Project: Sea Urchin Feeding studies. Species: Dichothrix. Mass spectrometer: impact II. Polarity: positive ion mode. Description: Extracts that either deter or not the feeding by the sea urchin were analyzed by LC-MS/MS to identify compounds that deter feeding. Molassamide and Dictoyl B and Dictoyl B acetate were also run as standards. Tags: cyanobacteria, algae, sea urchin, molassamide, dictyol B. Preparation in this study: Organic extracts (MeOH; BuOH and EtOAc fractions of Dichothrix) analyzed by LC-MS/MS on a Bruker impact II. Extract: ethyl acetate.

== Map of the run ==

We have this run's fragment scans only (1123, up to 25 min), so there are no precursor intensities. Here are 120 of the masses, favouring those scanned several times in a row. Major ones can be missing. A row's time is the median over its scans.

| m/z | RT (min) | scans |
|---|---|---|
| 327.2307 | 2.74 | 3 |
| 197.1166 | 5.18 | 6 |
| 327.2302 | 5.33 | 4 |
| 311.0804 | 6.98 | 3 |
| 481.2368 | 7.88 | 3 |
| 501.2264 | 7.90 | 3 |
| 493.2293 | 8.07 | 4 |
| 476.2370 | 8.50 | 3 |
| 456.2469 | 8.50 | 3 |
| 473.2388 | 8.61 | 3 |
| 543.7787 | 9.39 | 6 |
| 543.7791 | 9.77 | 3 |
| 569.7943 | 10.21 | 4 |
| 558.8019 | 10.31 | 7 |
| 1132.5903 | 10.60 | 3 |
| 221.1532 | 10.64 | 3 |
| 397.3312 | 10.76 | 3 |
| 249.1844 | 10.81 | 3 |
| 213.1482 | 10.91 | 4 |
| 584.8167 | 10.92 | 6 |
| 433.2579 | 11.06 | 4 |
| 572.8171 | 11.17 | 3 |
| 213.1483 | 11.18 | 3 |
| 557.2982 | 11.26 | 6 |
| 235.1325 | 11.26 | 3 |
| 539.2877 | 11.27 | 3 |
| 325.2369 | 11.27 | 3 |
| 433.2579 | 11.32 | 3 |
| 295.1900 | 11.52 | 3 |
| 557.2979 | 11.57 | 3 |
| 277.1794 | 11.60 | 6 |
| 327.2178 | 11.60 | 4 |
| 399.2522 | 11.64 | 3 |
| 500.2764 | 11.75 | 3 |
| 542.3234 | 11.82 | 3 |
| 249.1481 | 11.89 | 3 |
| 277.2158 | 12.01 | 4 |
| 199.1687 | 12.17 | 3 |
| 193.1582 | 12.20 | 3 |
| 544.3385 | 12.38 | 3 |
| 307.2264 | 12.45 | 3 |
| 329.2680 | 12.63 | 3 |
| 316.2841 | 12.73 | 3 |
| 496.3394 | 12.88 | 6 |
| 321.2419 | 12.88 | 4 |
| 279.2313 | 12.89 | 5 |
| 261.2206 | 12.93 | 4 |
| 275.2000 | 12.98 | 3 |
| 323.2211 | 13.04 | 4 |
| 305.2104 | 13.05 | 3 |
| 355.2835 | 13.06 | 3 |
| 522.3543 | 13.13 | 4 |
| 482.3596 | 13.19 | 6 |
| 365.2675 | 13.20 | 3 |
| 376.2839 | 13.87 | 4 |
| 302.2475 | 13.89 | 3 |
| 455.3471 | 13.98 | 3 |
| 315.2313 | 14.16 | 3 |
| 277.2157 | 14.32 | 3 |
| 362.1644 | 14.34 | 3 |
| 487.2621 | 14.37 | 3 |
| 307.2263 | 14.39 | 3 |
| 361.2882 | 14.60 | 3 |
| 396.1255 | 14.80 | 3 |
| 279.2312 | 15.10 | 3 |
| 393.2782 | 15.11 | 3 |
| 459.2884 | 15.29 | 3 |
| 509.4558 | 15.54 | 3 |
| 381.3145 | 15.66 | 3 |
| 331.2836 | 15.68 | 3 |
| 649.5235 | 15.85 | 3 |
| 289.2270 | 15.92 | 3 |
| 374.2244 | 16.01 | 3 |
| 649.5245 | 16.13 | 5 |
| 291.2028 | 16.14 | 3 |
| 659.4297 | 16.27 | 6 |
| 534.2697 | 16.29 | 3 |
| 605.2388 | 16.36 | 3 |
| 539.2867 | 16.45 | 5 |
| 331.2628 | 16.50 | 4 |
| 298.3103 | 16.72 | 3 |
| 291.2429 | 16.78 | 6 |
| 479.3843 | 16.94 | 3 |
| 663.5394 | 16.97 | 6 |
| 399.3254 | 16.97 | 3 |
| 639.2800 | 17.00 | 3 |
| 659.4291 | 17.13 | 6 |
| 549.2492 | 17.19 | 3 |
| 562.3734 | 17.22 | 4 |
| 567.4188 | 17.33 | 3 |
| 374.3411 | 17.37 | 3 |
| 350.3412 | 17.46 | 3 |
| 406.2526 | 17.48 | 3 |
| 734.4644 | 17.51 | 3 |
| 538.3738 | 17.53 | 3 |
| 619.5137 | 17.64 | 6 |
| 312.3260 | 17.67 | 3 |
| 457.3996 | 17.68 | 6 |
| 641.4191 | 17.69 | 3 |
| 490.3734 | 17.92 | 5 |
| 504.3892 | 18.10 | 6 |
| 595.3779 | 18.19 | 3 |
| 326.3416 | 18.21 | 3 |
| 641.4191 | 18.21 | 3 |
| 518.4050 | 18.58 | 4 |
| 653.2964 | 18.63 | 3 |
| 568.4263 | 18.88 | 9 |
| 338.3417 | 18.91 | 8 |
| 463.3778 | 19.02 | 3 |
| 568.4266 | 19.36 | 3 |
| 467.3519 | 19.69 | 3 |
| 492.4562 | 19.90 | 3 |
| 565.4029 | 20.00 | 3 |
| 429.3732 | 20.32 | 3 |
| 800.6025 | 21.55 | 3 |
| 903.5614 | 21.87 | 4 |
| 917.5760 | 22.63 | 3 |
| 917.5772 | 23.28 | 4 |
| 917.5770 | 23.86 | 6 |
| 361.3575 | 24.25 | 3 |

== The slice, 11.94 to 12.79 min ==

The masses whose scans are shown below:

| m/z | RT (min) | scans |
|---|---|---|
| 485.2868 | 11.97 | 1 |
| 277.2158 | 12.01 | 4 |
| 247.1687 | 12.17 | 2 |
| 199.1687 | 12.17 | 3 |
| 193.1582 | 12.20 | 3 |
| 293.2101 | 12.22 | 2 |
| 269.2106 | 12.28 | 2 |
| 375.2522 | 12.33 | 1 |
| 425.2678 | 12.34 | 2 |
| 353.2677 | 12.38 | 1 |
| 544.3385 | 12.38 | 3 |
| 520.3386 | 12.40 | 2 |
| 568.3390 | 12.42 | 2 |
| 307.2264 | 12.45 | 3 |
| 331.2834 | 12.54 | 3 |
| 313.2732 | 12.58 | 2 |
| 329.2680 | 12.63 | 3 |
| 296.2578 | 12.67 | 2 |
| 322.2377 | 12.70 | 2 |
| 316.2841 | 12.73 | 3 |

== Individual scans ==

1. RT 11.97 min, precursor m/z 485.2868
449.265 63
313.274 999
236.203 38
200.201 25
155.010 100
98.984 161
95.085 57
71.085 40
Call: Tentatively the lipid LPG 16:0 (C22H45O9P, [M+H]+). Estimated probability 0.69.
Peaks:
- 449.265 = C22H42O7P+ loss of 2 H2O
- 313.274 = C19H37O3+
- 155.010 = C3H8O5P+
- 98.984 = H4O4P+
- 95.085 = C7H11+
- 71.085 = C5H11+

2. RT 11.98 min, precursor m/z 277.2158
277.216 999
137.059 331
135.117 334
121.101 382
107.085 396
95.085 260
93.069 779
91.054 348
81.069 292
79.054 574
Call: [M+H-H2O]+ of C18H30O3. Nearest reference: FA 18:3;O; the fit is partial.
Peaks:
- 277.216 = precursor
- 137.059 = C8H9O2+
- 135.117 = C10H15+
- 121.101 = C9H13+
- 107.085 = C8H11+
- 95.085 = C7H11+
- 93.069 = C7H9+
- 91.054 = C7H7+
- 81.069 = C6H9+
- 79.054 = C6H7+

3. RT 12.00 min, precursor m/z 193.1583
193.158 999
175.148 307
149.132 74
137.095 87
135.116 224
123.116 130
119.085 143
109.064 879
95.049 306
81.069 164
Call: Composition C13H21O+; not identified further. Estimated probability 1.00.
Ranked candidates for C13H20O [M+H]+:
- beta-ionone, CC(=O)C=CC1=C(C)CCCC1(C)C, p=11%
- pseudoionone, CC(=O)C=CC=C(C)CCC=C(C)C, p=6%
- other, p=83%
Peaks:
- 193.158 = precursor
- 175.148 = C13H19+ loss of H2O
- 149.132 = C11H17+ loss of C2H4O
- 137.095 = C9H13O+ loss of C4H8
- 135.116 = C10H15+ loss of C3H6O
- 123.116 = C9H15+ loss of C4H6O
- 119.085 = C9H11+ loss of C4H10O
- 109.064 = C7H9O+ loss of C6H12
- 95.049 = C6H7O+ loss of C7H14
- 81.069 = C6H9+

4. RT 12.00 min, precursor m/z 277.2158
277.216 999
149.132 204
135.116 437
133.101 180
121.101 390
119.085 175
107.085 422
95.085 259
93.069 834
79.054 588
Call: Composition C18H29O2+; not identified further. Estimated probability 1.00. Likely class: Fatty Acyls.
Peaks:
- 277.216 = precursor
- 149.132 = C11H17+
- 135.116 = C10H15+
- 133.101 = C10H13+
- 121.101 = C9H13+
- 119.085 = C9H11+
- 107.085 = C8H11+
- 95.085 = C7H11+
- 93.069 = C7H9+
- 79.054 = C6H7+

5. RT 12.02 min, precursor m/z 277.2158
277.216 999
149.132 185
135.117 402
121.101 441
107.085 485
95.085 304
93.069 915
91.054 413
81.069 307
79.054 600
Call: Composition C18H29O2+; not identified further. Estimated probability 1.00.
Peaks:
- 277.216 = precursor
- 149.132 = C11H17+
- 135.117 = C10H15+
- 121.101 = C9H13+
- 107.085 = C8H11+
- 95.085 = C7H11+
- 93.069 = C7H9+
- 91.054 = C7H7+
- 81.069 = C6H9+
- 79.054 = C6H7+

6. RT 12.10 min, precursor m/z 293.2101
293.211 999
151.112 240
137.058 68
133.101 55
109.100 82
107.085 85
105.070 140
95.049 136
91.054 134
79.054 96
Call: Composition C18H29O3+; not identified further. Estimated probability 0.92.
Ranked candidates for C18H28O3 [M+H]+:
- CCC1CCC2(CC1)OOC1(O2)C2CC3CC(C2)CC1C3, p=24%
- CC1(C)CCC2(CC1)OOC1(O2)C2CC3CC(C2)CC1C3, p=5%
- Mueggelone, CCC=CCC1OC1C=CC1CCCCCCCC(=O)O1, p=4%
- other, p=67%
Peaks:
- 293.211 = precursor
- 151.112 = C10H15O+
- 133.101 = C10H13+
- 109.100 = C8H13+
- 107.085 = C8H11+
- 105.070 = C8H9+
- 95.049 = C6H7O+
- 91.054 = C7H7+
- 79.054 = C6H7+

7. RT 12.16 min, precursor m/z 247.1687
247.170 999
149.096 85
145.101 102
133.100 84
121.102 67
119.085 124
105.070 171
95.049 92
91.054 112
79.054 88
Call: Composition C16H23O2+; not identified further. Estimated probability 1.00.
Peaks:
- 247.170 = precursor
- 149.096 = C10H13O+ loss of C6H10O
- 145.101 = C11H13+
- 133.100 = C10H13+
- 121.102 = C9H13+
- 119.085 = C9H11+
- 105.070 = C8H9+
- 95.049 = C6H7O+
- 91.054 = C7H7+
- 79.054 = C6H7+

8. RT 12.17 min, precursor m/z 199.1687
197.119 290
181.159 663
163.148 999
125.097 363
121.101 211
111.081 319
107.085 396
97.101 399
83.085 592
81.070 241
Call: 5-Dodecanolide, CCCCCCCC1CCCC(=O)O1 or a close isomer (C12H22O2, [M+H]+). Estimated probability 0.92. Likely class: Lactones.
Ranked candidates for C12H22O2 [M+H]+:
- 5-Dodecanolide, CCCCCCCC1CCCC(=O)O1, p=40%
- gamma-Dodecalactone, CCCCCCCCC1CCC(=O)O1, p=5%
- 7-Hexyloxepan-2-one, CCCCCCC1CCCCC(=O)O1, p=5%
- other, p=50%
Peaks:
- 163.148 = C12H19+ loss of 2 H2O
- 125.097 = C8H13O+ loss of C4H10O
- 121.101 = C9H13+
- 111.081 = C7H11O+ loss of C5H12O
- 107.085 = C8H11+
- 97.101 = C7H13+
- 83.085 = C6H11+
- 81.070 = C6H9+

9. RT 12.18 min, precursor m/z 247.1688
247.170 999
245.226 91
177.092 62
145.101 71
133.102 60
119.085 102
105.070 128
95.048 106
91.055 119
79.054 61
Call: Composition C16H23O2+; not identified further. Estimated probability 1.00.
Peaks:
- 247.170 = precursor
- 145.101 = C11H13+
- 133.102 = C10H13+
- 119.085 = C9H11+
- 105.070 = C8H9+
- 95.048 = C6H7O+
- 91.055 = C7H7+
- 79.054 = C6H7+

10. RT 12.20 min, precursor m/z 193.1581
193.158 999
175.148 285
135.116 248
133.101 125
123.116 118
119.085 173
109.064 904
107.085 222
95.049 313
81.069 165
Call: Composition C13H21O+; not identified further. Estimated probability 1.00.
Ranked candidates for C13H20O [M+H]+:
- beta-ionone, CC(=O)C=CC1=C(C)CCCC1(C)C, p=11%
- pseudoionone, CC(=O)C=CC=C(C)CCC=C(C)C, p=6%
- other, p=83%
Peaks:
- 193.158 = precursor
- 175.148 = C13H19+ loss of H2O
- 135.116 = C10H15+ loss of C3H6O
- 133.101 = C10H13+ loss of C3H8O
- 123.116 = C9H15+ loss of C4H6O
- 119.085 = C9H11+ loss of C4H10O
- 109.064 = C7H9O+ loss of C6H12
- 107.085 = C8H11+ loss of C5H10O
- 95.049 = C6H7O+ loss of C7H14
- 81.069 = C6H9+

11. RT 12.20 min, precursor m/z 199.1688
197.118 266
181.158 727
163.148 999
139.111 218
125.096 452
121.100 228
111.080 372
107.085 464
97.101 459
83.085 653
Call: Composition C12H23O2+; not identified further. Estimated probability 1.00.
Peaks:
- 181.158 = C12H21O+ loss of H2O
- 163.148 = C12H19+ loss of 2 H2O
- 139.111 = C9H15O+ loss of C3H8O
- 125.096 = C8H13O+ loss of C4H10O
- 121.100 = C9H13+
- 111.080 = C7H11O+ loss of C5H12O
- 107.085 = C8H11+
- 97.101 = C7H13+
- 83.085 = C6H11+

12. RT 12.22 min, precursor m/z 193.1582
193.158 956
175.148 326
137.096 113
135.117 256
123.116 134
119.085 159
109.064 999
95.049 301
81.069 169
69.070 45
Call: Composition C13H21O+; not identified further. Estimated probability 1.00.
Peaks:
- 193.158 = precursor
- 175.148 = C13H19+ loss of H2O
- 137.096 = C9H13O+ loss of C4H8
- 135.117 = C10H15+ loss of C3H6O
- 123.116 = C9H15+ loss of C4H6O
- 119.085 = C9H11+ loss of C4H10O
- 109.064 = C7H9O+ loss of C6H12
- 95.049 = C6H7O+ loss of C7H14
- 81.069 = C6H9+
- 69.070 = C5H9+

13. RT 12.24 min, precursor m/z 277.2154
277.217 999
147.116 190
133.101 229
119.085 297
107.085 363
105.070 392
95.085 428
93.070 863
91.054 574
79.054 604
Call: C18H28O2, [M+H]+: FA 18:4 or an isomer (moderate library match).
Peaks:
- 277.217 = precursor
- 147.116 = C11H15+
- 133.101 = C10H13+
- 119.085 = C9H11+
- 107.085 = C8H11+
- 105.070 = C8H9+
- 95.085 = C7H11+
- 93.070 = C7H9+
- 91.054 = C7H7+
- 79.054 = C6H7+

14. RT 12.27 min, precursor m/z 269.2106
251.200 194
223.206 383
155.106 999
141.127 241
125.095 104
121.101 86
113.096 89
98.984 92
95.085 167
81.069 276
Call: Composition C16H29O3+; not identified further. Estimated probability 0.99.
Peaks:
- 251.200 = C16H27O2+ loss of H2O
- 223.206 = C15H27O+ loss of CH2O2
- 155.106 = C9H15O2+
- 141.127 = C9H17O+
- 125.095 = C8H13O+
- 121.101 = C9H13+
- 113.096 = C7H13O+
- 95.085 = C7H11+
- 81.069 = C6H9+

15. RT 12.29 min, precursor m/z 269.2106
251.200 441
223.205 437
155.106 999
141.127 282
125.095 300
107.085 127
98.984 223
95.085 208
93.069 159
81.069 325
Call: Composition C16H29O3+; not identified further. Estimated probability 0.99.
Peaks:
- 251.200 = C16H27O2+ loss of H2O
- 223.205 = C15H27O+ loss of CH2O2
- 155.106 = C9H15O2+
- 141.127 = C9H17O+
- 125.095 = C8H13O+
- 107.085 = C8H11+
- 95.085 = C7H11+
- 93.069 = C7H9+
- 81.069 = C6H9+

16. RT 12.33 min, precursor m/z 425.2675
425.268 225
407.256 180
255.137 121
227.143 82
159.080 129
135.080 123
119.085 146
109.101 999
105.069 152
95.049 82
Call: Composition C27H37O4+; not identified further. Estimated probability 1.00. Likely class: Prenol lipids.
Peaks:
- 425.268 = precursor
- 407.256 = C27H35O3+ loss of H2O
- 255.137 = C17H19O2+
- 227.143 = C16H19O+
- 159.080 = C11H11O+
- 135.080 = C9H11O+
- 119.085 = C9H11+
- 109.101 = C8H13+
- 105.069 = C8H9+
- 95.049 = C6H7O+

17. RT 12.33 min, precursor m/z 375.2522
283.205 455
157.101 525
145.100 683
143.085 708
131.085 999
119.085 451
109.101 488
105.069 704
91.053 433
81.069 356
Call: Composition C23H35O4+; not identified further. Estimated probability 0.99.
Peaks:
- 283.205 = C20H27O+ loss of C3H8O3
- 157.101 = C12H13+
- 145.100 = C11H13+
- 143.085 = C11H11+
- 131.085 = C10H11+
- 119.085 = C9H11+
- 109.101 = C8H13+
- 105.069 = C8H9+
- 91.053 = C7H7+
- 81.069 = C6H9+

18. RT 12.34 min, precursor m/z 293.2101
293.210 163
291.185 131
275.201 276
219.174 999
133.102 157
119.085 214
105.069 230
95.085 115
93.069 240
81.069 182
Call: Composition C18H29O3+; not identified further. Estimated probability 1.00.
Peaks:
- 293.210 = precursor
- 275.201 = C18H27O2+ loss of H2O
- 219.174 = C15H23O+ loss of C3H6O2
- 133.102 = C10H13+
- 119.085 = C9H11+
- 105.069 = C8H9+
- 95.085 = C7H11+
- 93.069 = C7H9+
- 81.069 = C6H9+

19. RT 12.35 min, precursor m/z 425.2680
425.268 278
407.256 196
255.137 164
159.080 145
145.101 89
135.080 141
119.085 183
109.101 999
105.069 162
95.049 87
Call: Composition C27H37O4+; not identified further. Estimated probability 1.00.
Peaks:
- 425.268 = precursor
- 407.256 = C27H35O3+ loss of H2O
- 255.137 = C17H19O2+
- 159.080 = C11H11O+
- 145.101 = C11H13+
- 135.080 = C9H11O+
- 119.085 = C9H11+
- 109.101 = C8H13+
- 105.069 = C8H9+
- 95.049 = C6H7O+

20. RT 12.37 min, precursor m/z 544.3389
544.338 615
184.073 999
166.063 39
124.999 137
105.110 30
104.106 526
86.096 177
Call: Fragments are those of a lysophosphatidylcholine. Mass fits LPC 20:4, C28H50NO7P, as [M+H]+.
Peaks:
- 544.338 = precursor
- 184.073 = C5H15NO4P+
- 124.999 = C2H6O4P+
- 104.106 = C5H14NO+
- 86.096 = C5H12N+

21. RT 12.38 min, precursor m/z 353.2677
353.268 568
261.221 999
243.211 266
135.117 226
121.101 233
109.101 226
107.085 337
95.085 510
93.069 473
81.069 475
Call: Tentatively the lipid MG 18:3 (C21H36O4, [M+H]+). Estimated probability 0.56.
Peaks:
- 353.268 = precursor
- 261.221 = C18H29O+ loss of C3H8O3
- 135.117 = C10H15+
- 121.101 = C9H13+
- 109.101 = C8H13+
- 107.085 = C8H11+
- 95.085 = C7H11+
- 93.069 = C7H9+
- 81.069 = C6H9+

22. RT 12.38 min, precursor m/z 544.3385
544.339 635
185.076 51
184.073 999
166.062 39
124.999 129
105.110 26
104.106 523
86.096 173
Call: Fragments are those of a lysophosphatidylcholine. Mass fits LPC 20:4, C28H50NO7P, as [M+H]+.
Peaks:
- 544.339 = precursor
- 184.073 = C5H15NO4P+
- 124.999 = C2H6O4P+
- 104.106 = C5H14NO+
- 86.096 = C5H12N+

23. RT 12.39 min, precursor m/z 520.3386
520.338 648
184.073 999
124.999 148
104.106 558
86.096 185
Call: Level 3: LPC 18:2 | C26H50NO7P | [M+H]+.
Peaks:
- 520.338 = precursor
- 184.073 = C5H15NO4P+
- 124.999 = C2H6O4P+
- 104.106 = C5H14NO+
- 86.096 = C5H12N+

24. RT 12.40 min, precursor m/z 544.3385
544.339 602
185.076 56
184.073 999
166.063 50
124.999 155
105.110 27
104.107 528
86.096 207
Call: [M+H]+ of LPC 20:4, C28H50NO7P (rule-based lipid annotation).
Peaks:
- 544.339 = precursor
- 184.073 = C5H15NO4P+
- 166.063 = C5H13NO3P+
- 124.999 = C2H6O4P+
- 104.107 = C5H14NO+
- 86.096 = C5H12N+

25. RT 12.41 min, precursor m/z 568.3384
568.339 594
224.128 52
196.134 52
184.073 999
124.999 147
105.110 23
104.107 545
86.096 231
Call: Lipid: LPC 22:6 (C30H50NO7P, [M+H]+). The chain is known only by its carbons and double bonds.
Peaks:
- 568.339 = precursor
- 224.128 = C12H18NO3+
- 184.073 = C5H15NO4P+
- 124.999 = C2H6O4P+
- 104.107 = C5H14NO+
- 86.096 = C5H12N+

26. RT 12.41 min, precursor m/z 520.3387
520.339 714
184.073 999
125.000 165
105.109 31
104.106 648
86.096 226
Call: [M+H]+ of LPC 18:2, C26H50NO7P (rule-based lipid annotation).
Peaks:
- 520.339 = precursor
- 184.073 = C5H15NO4P+
- 125.000 = C2H6O4P+
- 104.106 = C5H14NO+
- 86.096 = C5H12N+

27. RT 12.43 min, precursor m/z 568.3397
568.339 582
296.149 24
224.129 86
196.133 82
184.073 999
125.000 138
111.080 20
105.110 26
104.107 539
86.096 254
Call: [M+H]+ of LPC 22:6, C30H50NO7P (rule-based lipid annotation). Double-bond position and branching are not determined.
Peaks:
- 568.339 = precursor
- 196.133 = C11H18NO2+
- 184.073 = C5H15NO4P+
- 125.000 = C2H6O4P+
- 104.107 = C5H14NO+
- 86.096 = C5H12N+

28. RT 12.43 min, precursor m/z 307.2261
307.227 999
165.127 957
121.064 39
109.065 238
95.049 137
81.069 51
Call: Composition C19H31O3+; not identified further. Estimated probability 0.99.
Peaks:
- 307.227 = precursor
- 165.127 = C11H17O+
- 121.064 = C8H9O+
- 109.065 = C7H9O+
- 95.049 = C6H7O+
- 81.069 = C6H9+

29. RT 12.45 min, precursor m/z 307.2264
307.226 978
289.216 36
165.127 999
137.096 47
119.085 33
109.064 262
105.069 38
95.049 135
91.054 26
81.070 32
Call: Composition C19H31O3+; not identified further. Estimated probability 0.99.
Peaks:
- 307.226 = precursor
- 165.127 = C11H17O+
- 137.096 = C9H13O+
- 109.064 = C7H9O+
- 95.049 = C6H7O+

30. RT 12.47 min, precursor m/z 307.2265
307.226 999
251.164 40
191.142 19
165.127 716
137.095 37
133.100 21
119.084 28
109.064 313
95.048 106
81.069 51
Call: Composition C19H31O3+; not identified further. Estimated probability 0.99.
Peaks:
- 307.226 = precursor
- 251.164 = C15H23O3+ loss of C4H8
- 165.127 = C11H17O+
- 137.095 = C9H13O+
- 109.064 = C7H9O+
- 95.048 = C6H7O+
- 81.069 = C6H9+

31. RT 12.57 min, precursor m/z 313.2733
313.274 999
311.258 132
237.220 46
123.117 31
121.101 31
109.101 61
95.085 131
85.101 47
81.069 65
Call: Composition C19H37O3+; not identified further. Estimated probability 0.98.
Peaks:
- 313.274 = precursor
- 237.220 = C16H29O+ loss of C3H8O2
- 123.117 = C9H15+
- 121.101 = C9H13+
- 109.101 = C8H13+
- 95.085 = C7H11+
- 85.101 = C6H13+
- 81.069 = C6H9+

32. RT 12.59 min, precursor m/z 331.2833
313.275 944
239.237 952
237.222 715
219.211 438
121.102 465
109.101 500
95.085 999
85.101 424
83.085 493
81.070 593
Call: Composition C19H39O4+; not identified further. Estimated probability 1.00.
Peaks:
- 219.211 = C16H27+
- 121.102 = C9H13+
- 109.101 = C8H13+
- 95.085 = C7H11+
- 85.101 = C6H13+
- 83.085 = C6H11+
- 81.070 = C6H9+

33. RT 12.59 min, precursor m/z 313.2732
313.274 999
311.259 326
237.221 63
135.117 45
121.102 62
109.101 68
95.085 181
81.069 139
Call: C19H37O3+; most likely C19H36O3 as [M+H]+. No structure assigned. Estimated probability 0.95.
Peaks:
- 313.274 = precursor
- 237.221 = C16H29O+ loss of C3H8O2
- 135.117 = C10H15+
- 121.102 = C9H13+
- 109.101 = C8H13+
- 95.085 = C7H11+
- 81.069 = C6H9+

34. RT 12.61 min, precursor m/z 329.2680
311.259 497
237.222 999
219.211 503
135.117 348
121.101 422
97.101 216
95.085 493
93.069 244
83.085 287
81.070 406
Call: Composition C19H37O4+; not identified further. Estimated probability 1.00. Likely class: Glycerolipids.
Peaks:
- 237.222 = C16H29O+ loss of C3H8O3
- 135.117 = C10H15+
- 121.101 = C9H13+
- 97.101 = C7H13+
- 95.085 = C7H11+
- 93.069 = C7H9+
- 83.085 = C6H11+
- 81.070 = C6H9+

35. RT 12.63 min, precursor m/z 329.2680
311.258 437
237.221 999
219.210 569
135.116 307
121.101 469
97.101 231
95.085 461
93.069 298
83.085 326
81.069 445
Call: Composition C19H37O4+; not identified further. Estimated probability 1.00.
Peaks:
- 311.258 = C19H35O3+ loss of H2O
- 237.221 = C16H29O+ loss of C3H8O3
- 219.210 = C16H27+
- 135.116 = C10H15+
- 121.101 = C9H13+
- 97.101 = C7H13+
- 95.085 = C7H11+
- 93.069 = C7H9+
- 83.085 = C6H11+
- 81.069 = C6H9+

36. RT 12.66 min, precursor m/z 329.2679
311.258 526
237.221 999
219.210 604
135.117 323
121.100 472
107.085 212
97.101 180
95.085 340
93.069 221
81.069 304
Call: C19H37O4+; most likely C19H36O4 as [M+H]+. No structure assigned. Estimated probability 0.96.
Peaks:
- 311.258 = C19H35O3+ loss of H2O
- 237.221 = C16H29O+ loss of C3H8O3
- 219.210 = C16H27+
- 135.117 = C10H15+
- 121.100 = C9H13+
- 107.085 = C8H11+
- 97.101 = C7H13+
- 95.085 = C7H11+
- 93.069 = C7H9+
- 81.069 = C6H9+

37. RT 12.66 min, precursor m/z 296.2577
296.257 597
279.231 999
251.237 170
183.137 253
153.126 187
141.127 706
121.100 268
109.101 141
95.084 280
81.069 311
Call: Composition C18H34NO2+; not identified further. Estimated probability 1.00.
Peaks:
- 296.257 = precursor
- 279.231 = C18H31O2+ loss of NH3
- 251.237 = C17H31O+ loss of CH3NO
- 183.137 = C11H19O2+
- 153.126 = C10H17O+
- 141.127 = C9H17O+
- 121.100 = C9H13+
- 109.101 = C8H13+
- 81.069 = C6H9+

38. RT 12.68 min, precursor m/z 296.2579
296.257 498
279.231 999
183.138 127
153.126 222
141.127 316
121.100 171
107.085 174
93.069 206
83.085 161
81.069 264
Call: Composition C18H34NO2+; not identified further. Estimated probability 1.00.
Peaks:
- 296.257 = precursor
- 279.231 = C18H31O2+ loss of NH3
- 183.138 = C11H19O2+
- 153.126 = C10H17O+
- 141.127 = C9H17O+
- 121.100 = C9H13+
- 107.085 = C8H11+
- 93.069 = C7H9+
- 83.085 = C6H11+
- 81.069 = C6H9+

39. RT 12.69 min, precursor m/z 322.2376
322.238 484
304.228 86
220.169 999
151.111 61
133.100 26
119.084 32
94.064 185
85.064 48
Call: Composition C19H32NO3+; not identified further. Estimated probability 0.98.
Peaks:
- 322.238 = precursor
- 220.169 = C14H22NO+
- 151.111 = C10H15O+
- 94.064 = C6H8N+
- 85.064 = C5H9O+

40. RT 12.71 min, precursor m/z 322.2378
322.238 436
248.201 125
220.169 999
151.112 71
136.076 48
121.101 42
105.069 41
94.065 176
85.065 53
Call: Composition C19H32NO3+; not identified further. Estimated probability 0.98.
Peaks:
- 322.238 = precursor
- 248.201 = C16H26NO+ loss of C3H6O2
- 220.169 = C14H22NO+
- 151.112 = C10H15O+
- 136.076 = C8H10NO+
- 121.101 = C9H13+
- 105.069 = C8H9+
- 94.065 = C6H8N+
- 85.065 = C5H9O+

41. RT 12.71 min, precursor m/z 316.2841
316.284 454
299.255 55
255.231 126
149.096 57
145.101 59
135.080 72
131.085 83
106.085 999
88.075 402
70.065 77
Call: Composition C18H38NO3+; not identified further. Estimated probability 1.00.
Peaks:
- 316.284 = precursor
- 255.231 = C16H31O2+ loss of C2H7NO
- 149.096 = C10H13O+
- 145.101 = C11H13+
- 135.080 = C9H11O+
- 131.085 = C10H11+
- 106.085 = C4H12NO2+
- 88.075 = C4H10NO+
- 70.065 = C4H8N+

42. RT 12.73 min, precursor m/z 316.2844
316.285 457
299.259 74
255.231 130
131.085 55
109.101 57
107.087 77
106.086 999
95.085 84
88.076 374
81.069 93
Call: Likely N,N-bis(2-hydroxyethyl)tetradecanamide, CCCCCCCCCCCCCC(=O)N(CCO)CCO or a close isomer (C18H37NO3, [M+H]+). Estimated probability 0.71.
Peaks:
- 316.285 = precursor
- 255.231 = C16H31O2+ loss of C2H7NO
- 131.085 = C10H11+
- 109.101 = C8H13+
- 106.086 = C4H12NO2+
- 95.085 = C7H11+
- 88.076 = C4H10NO+
- 81.069 = C6H9+

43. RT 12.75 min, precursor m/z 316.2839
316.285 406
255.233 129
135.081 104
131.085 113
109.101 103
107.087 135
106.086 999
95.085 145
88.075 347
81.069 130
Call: [M+H]+ of C18H37NO3; a weak lead is N,N-bis(2-hydroxyethyl)tetradecanamide, CCCCCCCCCCCCCC(=O)N(CCO)CCO or something close to it. Estimated probability 0.70.
Peaks:
- 316.285 = precursor
- 135.081 = C9H11O+
- 131.085 = C10H11+
- 109.101 = C8H13+
- 106.086 = C4H12NO2+
- 95.085 = C7H11+
- 88.075 = C4H10NO+
- 81.069 = C6H9+

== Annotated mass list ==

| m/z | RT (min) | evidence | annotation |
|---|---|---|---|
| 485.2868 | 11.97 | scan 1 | tentatively LPG 16:0, C22H45O9P [M+H]+ |
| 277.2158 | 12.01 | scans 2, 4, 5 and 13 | tentatively FA 18:3;O or an isomer, C18H30O3 [M+H-H2O]+ |
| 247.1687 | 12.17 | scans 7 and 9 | C16H23O2+ |
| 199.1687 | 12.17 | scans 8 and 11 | 5-Dodecanolide or an isomer, C12H22O2 [M+H]+ |
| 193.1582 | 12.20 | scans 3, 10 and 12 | C13H21O+ |
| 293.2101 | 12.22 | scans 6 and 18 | C18H29O3+ |
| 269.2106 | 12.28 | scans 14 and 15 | C16H29O3+ |
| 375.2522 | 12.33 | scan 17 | C23H35O4+ |
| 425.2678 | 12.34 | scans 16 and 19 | C27H37O4+ |
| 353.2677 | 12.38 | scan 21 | tentatively MG 18:3, C21H36O4 [M+H]+ |
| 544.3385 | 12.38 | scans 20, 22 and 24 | LPC 20:4, C28H50NO7P [M+H]+ |
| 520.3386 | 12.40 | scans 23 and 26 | LPC 18:2, C26H50NO7P [M+H]+ |
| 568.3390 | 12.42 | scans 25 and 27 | LPC 22:6, C30H50NO7P [M+H]+ |
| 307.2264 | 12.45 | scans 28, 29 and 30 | C19H31O3+ |
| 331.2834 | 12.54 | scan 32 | C19H39O4+ |
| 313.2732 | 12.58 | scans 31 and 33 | probably C19H36O3 [M+H]+ |
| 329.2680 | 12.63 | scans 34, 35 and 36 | probably C19H36O4 [M+H]+ |
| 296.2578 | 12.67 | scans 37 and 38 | C18H34NO2+ |
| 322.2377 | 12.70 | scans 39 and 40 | C19H32NO3+ |
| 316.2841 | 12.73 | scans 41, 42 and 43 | likely N,N-bis(2-hydroxyethyl)tetradecanamide or an isomer, C18H37NO3 [M+H]+, usually a lab contaminant |